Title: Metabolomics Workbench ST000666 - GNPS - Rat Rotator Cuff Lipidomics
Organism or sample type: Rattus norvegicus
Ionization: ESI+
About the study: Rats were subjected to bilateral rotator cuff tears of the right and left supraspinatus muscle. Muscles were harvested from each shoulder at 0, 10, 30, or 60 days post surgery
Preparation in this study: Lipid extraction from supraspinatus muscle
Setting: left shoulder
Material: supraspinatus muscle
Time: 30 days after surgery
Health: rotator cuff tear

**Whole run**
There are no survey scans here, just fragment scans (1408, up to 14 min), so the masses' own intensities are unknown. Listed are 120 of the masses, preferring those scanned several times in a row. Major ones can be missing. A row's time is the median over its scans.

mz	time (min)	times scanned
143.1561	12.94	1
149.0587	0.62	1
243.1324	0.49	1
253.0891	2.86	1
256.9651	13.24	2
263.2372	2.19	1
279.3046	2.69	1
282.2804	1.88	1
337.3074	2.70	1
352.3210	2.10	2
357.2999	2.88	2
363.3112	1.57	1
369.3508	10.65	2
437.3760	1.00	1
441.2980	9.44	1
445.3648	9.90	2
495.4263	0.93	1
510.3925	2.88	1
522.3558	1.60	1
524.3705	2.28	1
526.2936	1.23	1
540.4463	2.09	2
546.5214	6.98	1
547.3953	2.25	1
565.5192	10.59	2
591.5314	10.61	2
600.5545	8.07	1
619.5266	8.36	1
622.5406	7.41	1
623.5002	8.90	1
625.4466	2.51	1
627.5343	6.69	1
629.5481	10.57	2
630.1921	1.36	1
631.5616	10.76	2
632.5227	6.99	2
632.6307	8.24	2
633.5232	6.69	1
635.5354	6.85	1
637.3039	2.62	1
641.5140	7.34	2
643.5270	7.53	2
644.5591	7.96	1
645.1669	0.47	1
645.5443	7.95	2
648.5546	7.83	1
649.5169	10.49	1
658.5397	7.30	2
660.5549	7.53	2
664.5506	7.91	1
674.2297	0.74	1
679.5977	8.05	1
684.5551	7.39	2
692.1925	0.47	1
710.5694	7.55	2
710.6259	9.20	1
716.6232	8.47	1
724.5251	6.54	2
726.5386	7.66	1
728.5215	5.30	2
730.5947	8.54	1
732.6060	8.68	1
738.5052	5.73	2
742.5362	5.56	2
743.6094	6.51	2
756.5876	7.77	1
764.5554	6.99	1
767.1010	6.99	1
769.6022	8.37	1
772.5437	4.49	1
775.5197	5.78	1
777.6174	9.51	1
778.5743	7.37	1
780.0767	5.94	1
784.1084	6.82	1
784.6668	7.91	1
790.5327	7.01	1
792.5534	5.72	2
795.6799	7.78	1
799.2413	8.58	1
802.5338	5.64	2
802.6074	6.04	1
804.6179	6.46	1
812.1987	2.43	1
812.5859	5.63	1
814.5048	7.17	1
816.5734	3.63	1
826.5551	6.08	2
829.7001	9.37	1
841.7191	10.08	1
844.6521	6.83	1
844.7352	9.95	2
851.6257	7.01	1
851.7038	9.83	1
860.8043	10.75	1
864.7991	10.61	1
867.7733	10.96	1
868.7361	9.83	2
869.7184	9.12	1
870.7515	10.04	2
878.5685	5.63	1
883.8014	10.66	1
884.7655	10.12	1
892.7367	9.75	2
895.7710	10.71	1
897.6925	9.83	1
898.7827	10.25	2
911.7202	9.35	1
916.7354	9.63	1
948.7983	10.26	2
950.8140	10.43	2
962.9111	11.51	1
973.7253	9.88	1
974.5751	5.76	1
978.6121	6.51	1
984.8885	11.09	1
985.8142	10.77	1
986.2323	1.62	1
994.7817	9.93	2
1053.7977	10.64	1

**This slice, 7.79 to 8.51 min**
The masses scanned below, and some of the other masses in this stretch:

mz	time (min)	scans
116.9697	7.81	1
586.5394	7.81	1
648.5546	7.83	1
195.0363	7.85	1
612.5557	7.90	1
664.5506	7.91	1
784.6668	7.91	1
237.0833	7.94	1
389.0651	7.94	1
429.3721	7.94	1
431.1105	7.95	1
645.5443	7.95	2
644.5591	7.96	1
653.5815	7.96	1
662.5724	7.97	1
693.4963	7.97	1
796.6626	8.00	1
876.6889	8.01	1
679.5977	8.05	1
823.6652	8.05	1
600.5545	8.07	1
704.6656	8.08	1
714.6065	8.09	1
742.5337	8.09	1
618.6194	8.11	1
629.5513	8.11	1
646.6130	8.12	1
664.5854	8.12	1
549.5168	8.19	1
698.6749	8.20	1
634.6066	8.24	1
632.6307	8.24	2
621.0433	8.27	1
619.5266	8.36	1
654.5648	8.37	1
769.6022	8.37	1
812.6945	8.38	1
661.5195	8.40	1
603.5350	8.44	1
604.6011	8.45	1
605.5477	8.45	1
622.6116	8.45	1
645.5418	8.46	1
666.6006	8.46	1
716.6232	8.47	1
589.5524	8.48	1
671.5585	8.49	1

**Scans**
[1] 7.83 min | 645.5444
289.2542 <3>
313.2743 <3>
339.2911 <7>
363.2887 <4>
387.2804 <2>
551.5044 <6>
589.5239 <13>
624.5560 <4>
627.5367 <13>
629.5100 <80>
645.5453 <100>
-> Ion formula C41H73O5+; adduct and structure open.

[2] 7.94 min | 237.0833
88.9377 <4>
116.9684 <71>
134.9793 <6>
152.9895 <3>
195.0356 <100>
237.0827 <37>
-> Likely inorganic or metal-containing ion. Estimated probability 0.93.

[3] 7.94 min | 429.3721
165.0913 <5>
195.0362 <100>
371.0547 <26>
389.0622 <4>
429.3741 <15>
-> Ion formula C29H49O2+; adduct and structure open. A better scan would help confirm this. Much of the strong signal is not assigned to this ion.

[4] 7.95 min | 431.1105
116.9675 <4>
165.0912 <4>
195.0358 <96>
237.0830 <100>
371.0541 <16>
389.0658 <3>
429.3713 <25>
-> Formula candidates: C17H23N2O9S+ 0.16. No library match.

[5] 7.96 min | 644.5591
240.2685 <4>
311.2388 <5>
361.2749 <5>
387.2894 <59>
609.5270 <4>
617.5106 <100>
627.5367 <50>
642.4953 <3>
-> Tentative composition C41H74NO4+. A better scan would help confirm this. Estimated probability 0.72.
Assigned peaks:
- 240.2685 C16H34N+
- 311.2388 C22H31O+
- 361.2749 C23H37O3+
- 387.2894 C25H39O3+
- 609.5270 C41H69O3+ (loss of H2O + NH3)
- 627.5367 C41H71O4+ (loss of NH3)

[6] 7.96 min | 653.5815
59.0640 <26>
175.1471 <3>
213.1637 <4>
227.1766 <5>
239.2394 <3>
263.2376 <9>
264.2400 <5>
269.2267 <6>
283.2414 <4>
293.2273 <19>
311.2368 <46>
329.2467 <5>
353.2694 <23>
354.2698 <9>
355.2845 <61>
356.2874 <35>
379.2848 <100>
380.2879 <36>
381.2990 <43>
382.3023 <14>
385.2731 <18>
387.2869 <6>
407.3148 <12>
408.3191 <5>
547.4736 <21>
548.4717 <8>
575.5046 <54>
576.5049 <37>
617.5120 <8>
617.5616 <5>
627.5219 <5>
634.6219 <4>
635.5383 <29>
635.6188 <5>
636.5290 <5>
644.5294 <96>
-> Ion formula C39H77N2O5+; adduct and structure open. This ion alone may not settle the call.

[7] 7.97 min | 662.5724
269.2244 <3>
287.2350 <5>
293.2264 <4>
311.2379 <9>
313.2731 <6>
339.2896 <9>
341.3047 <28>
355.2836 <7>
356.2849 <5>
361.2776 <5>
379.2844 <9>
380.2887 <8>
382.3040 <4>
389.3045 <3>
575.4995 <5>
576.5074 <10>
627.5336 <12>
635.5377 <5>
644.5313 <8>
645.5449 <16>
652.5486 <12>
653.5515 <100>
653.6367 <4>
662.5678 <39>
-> diacylglycerol; DG 38:4; C41H72O5; [M+NH4]+. Only the total of carbons and double bonds is known.
Assigned peaks:
- 311.2379 C22H31O+
- 313.2731 C19H37O3+
- 339.2896 C21H39O3+
- 341.3047 C21H41O3+
- 355.2836 C21H39O4+
- 379.2844 C23H39O4+
- 627.5336 C41H71O4+ (loss of H2O + NH3)
- 645.5449 C41H73O5+ (loss of NH3)
- 662.5678 C41H76NO5+ (precursor)

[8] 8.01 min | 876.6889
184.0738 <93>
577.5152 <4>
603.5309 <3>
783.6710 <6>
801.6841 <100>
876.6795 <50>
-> Tentative composition C52H95NO7P+.

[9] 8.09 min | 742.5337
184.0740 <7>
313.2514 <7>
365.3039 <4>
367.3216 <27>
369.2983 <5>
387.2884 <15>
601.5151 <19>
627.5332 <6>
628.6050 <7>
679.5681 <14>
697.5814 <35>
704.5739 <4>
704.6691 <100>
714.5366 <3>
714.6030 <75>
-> Tentative composition C41H77NO8P+. Much of the strong signal is not assigned to this ion.

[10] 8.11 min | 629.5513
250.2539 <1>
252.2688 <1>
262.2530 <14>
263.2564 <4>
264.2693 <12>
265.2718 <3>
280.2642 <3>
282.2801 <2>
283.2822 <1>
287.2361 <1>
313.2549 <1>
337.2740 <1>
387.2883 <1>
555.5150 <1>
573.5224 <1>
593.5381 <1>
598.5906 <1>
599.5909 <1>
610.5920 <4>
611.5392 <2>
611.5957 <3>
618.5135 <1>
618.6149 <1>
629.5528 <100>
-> Tentative composition C37H74NO6+. What was isolated is the M+1 isotope of that ion. Estimated probability 0.88.

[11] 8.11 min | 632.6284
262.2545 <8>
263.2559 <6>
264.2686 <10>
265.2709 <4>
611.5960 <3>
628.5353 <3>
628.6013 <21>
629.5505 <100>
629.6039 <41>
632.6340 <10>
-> Tentative composition C42H82NO2+. A better scan would help confirm this. Much of the strong signal is not assigned to this ion.

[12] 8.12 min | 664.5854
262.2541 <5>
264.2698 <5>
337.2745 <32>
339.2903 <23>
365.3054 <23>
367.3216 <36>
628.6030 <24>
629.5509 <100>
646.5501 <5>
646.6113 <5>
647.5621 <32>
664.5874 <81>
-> Fragments are those of a diacylglycerol. Mass fits DG 38:3, C41H74O5, as [M+NH4]+.
Assigned peaks:
- 262.2541 C18H32N+
- 264.2698 C18H34N+
- 337.2745 C21H37O3+
- 339.2903 C21H39O3+
- 365.3054 C23H41O3+
- 367.3216 C23H43O3+
- 629.5509 C41H73O4+ (loss of H2O + NH3)
- 647.5621 C41H75O5+ (loss of NH3)
- 664.5874 C41H78NO5+ (precursor)

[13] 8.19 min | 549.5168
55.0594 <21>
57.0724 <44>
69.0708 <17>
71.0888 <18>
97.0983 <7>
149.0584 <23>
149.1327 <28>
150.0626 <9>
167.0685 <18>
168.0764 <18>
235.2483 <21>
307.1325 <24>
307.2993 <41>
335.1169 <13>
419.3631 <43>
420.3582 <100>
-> By mass alone: 168.0764 C7H10N3O2+, 149.1327 C11H17+, 69.0708 C5H9+. No formula scored well. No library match.

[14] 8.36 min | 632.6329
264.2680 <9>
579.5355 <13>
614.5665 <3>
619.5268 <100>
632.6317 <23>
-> Tentative composition C42H82NO2+. A better scan would help confirm this. Much of the strong signal is not assigned to this ion.

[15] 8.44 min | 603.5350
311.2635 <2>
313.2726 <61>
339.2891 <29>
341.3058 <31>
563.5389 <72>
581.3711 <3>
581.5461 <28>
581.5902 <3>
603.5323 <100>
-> Formula candidates: C39H71O4+ 0.58. The first would be C39H70O4 as [M+H]+. Assuming C39H71O4+: fragments: 341.3058 C21H41O3+, 339.2891 C21H39O3+, 313.2726 C19H37O3+. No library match.

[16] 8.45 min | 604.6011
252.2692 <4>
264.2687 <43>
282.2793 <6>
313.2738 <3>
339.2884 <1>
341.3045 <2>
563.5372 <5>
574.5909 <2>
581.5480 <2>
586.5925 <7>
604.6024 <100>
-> Ion formula C40H78NO2+; adduct and structure open. Estimated probability 1.00. Likely class: Sphingolipids.
Assigned peaks:
- 252.2692 C17H34N+
- 264.2687 C18H34N+
- 282.2793 C18H36NO+
- 574.5909 C39H76NO+ (loss of CH2O)
- 586.5925 C40H76NO+ (loss of H2O)
- 604.6024 C40H78NO2+ (precursor)

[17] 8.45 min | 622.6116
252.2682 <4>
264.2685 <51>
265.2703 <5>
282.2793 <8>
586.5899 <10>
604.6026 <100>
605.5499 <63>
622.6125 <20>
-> [M+H]+ of Cer 18:1;O2/22:0, C40H79NO3 (rule-based lipid annotation).
Assigned peaks:
- 252.2682 C17H34N+
- 264.2685 C18H34N+
- 282.2793 C18H36NO+
- 586.5899 C40H76NO+ (loss of 2 H2O)
- 604.6026 C40H78NO2+ (loss of H2O)
- 622.6125 C40H80NO3+ (precursor)

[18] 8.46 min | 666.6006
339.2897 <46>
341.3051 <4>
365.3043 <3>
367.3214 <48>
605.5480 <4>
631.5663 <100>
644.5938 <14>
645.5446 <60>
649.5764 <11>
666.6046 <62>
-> Fragments are those of a diacylglycerol. Mass fits DG 18:1_20:1, C41H76O5, as [M+NH4]+.
Assigned peaks:
- 339.2897 C21H39O3+
- 367.3214 C23H43O3+
- 631.5663 C41H75O4+ (loss of H2O + NH3)
- 649.5764 C41H77O5+ (loss of NH3)
- 666.6046 C41H80NO5+ (precursor)

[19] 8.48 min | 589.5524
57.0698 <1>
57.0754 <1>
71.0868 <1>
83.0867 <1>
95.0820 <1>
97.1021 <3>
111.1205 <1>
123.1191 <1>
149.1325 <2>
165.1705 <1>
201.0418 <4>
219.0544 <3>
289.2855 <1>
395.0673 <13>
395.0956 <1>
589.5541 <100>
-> By mass alone: 149.1325 C11H17+, 97.1021 C7H13+, 83.0867 C6H11+, 57.0698 C4H9+. No formula scored well. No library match.

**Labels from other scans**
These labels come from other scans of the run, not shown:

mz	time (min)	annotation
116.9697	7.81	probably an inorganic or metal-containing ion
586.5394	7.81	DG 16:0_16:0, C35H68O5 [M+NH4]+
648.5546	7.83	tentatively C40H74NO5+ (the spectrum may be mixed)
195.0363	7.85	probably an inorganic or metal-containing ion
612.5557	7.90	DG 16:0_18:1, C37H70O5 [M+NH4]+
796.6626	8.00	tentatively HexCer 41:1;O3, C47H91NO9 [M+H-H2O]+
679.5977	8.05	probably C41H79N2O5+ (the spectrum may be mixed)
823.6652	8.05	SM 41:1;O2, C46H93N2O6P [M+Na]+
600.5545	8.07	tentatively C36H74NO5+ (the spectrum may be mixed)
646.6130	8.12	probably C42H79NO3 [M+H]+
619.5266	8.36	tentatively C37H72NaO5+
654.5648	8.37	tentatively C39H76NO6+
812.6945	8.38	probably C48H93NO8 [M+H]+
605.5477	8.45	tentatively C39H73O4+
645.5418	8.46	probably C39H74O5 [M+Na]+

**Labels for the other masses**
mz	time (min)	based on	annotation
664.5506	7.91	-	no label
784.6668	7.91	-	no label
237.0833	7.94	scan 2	probably an inorganic or metal-containing ion
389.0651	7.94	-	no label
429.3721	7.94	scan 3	probably C29H49O2+ (the spectrum may be mixed)
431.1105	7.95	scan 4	no label
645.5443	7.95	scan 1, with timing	probably [M+H]+ of the molecule that gives 662.5724 (DG 38:4)
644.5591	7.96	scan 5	tentatively C41H74NO4+
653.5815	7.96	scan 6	probably C39H77N2O5+
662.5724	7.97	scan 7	DG 38:4, C41H72O5 [M+NH4]+
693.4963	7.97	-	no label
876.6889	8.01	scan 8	tentatively C52H95NO7P+
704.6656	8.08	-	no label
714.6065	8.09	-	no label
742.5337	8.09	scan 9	tentatively C41H77NO8P+ (the spectrum may be mixed)
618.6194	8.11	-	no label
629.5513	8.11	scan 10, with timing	probably [M+H-H2O]+ of the molecule that gives 664.5854 (DG 38:3)
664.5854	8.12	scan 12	DG 38:3, C41H74O5 [M+NH4]+
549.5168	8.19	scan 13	no label
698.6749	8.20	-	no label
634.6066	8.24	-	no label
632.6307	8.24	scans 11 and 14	tentatively C42H82NO2+ (the spectrum may be mixed)
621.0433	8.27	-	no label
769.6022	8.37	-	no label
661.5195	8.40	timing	probably [M+K]+ of the molecule that gives 645.5418 (C39H74O5)
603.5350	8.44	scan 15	no label
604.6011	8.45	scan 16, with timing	probably [M+H-H2O]+ of the molecule that gives 622.6116 (Cer 18:1;O2/22:0)
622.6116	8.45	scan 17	Cer 18:1;O2/22:0, C40H79NO3 [M+H]+
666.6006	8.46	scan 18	DG 18:1_20:1, C41H76O5 [M+NH4]+
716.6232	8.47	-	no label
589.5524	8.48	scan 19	no label
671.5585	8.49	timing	probably [M+Na]+ of the molecule that gives 666.6006 (DG 18:1_20:1)

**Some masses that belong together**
- At 7.97 min, 2 masses probably come from one molecule, DG 38:4 (C41H72O5): 662.5724 [M+NH4]+ and 645.5443 [M+H]+.
- At 8.12 min, 2 masses probably come from one molecule, DG 38:3 (C41H74O5): 664.5854 [M+NH4]+ and 629.5513 [M+H-H2O]+.
- At 8.45 min, 2 masses probably come from one molecule, Cer 18:1;O2/22:0 (C40H79NO3): 622.6116 [M+H]+ and 604.6011 [M+H-H2O]+.
- At 8.46 min, 2 masses probably come from one molecule, C39H74O5: 645.5418 [M+Na]+ and 661.5195 [M+K]+.
- At 8.46 min, 2 masses probably come from one molecule, DG 18:1_20:1 (C41H76O5): 666.6006 [M+NH4]+ and 671.5585 [M+Na]+.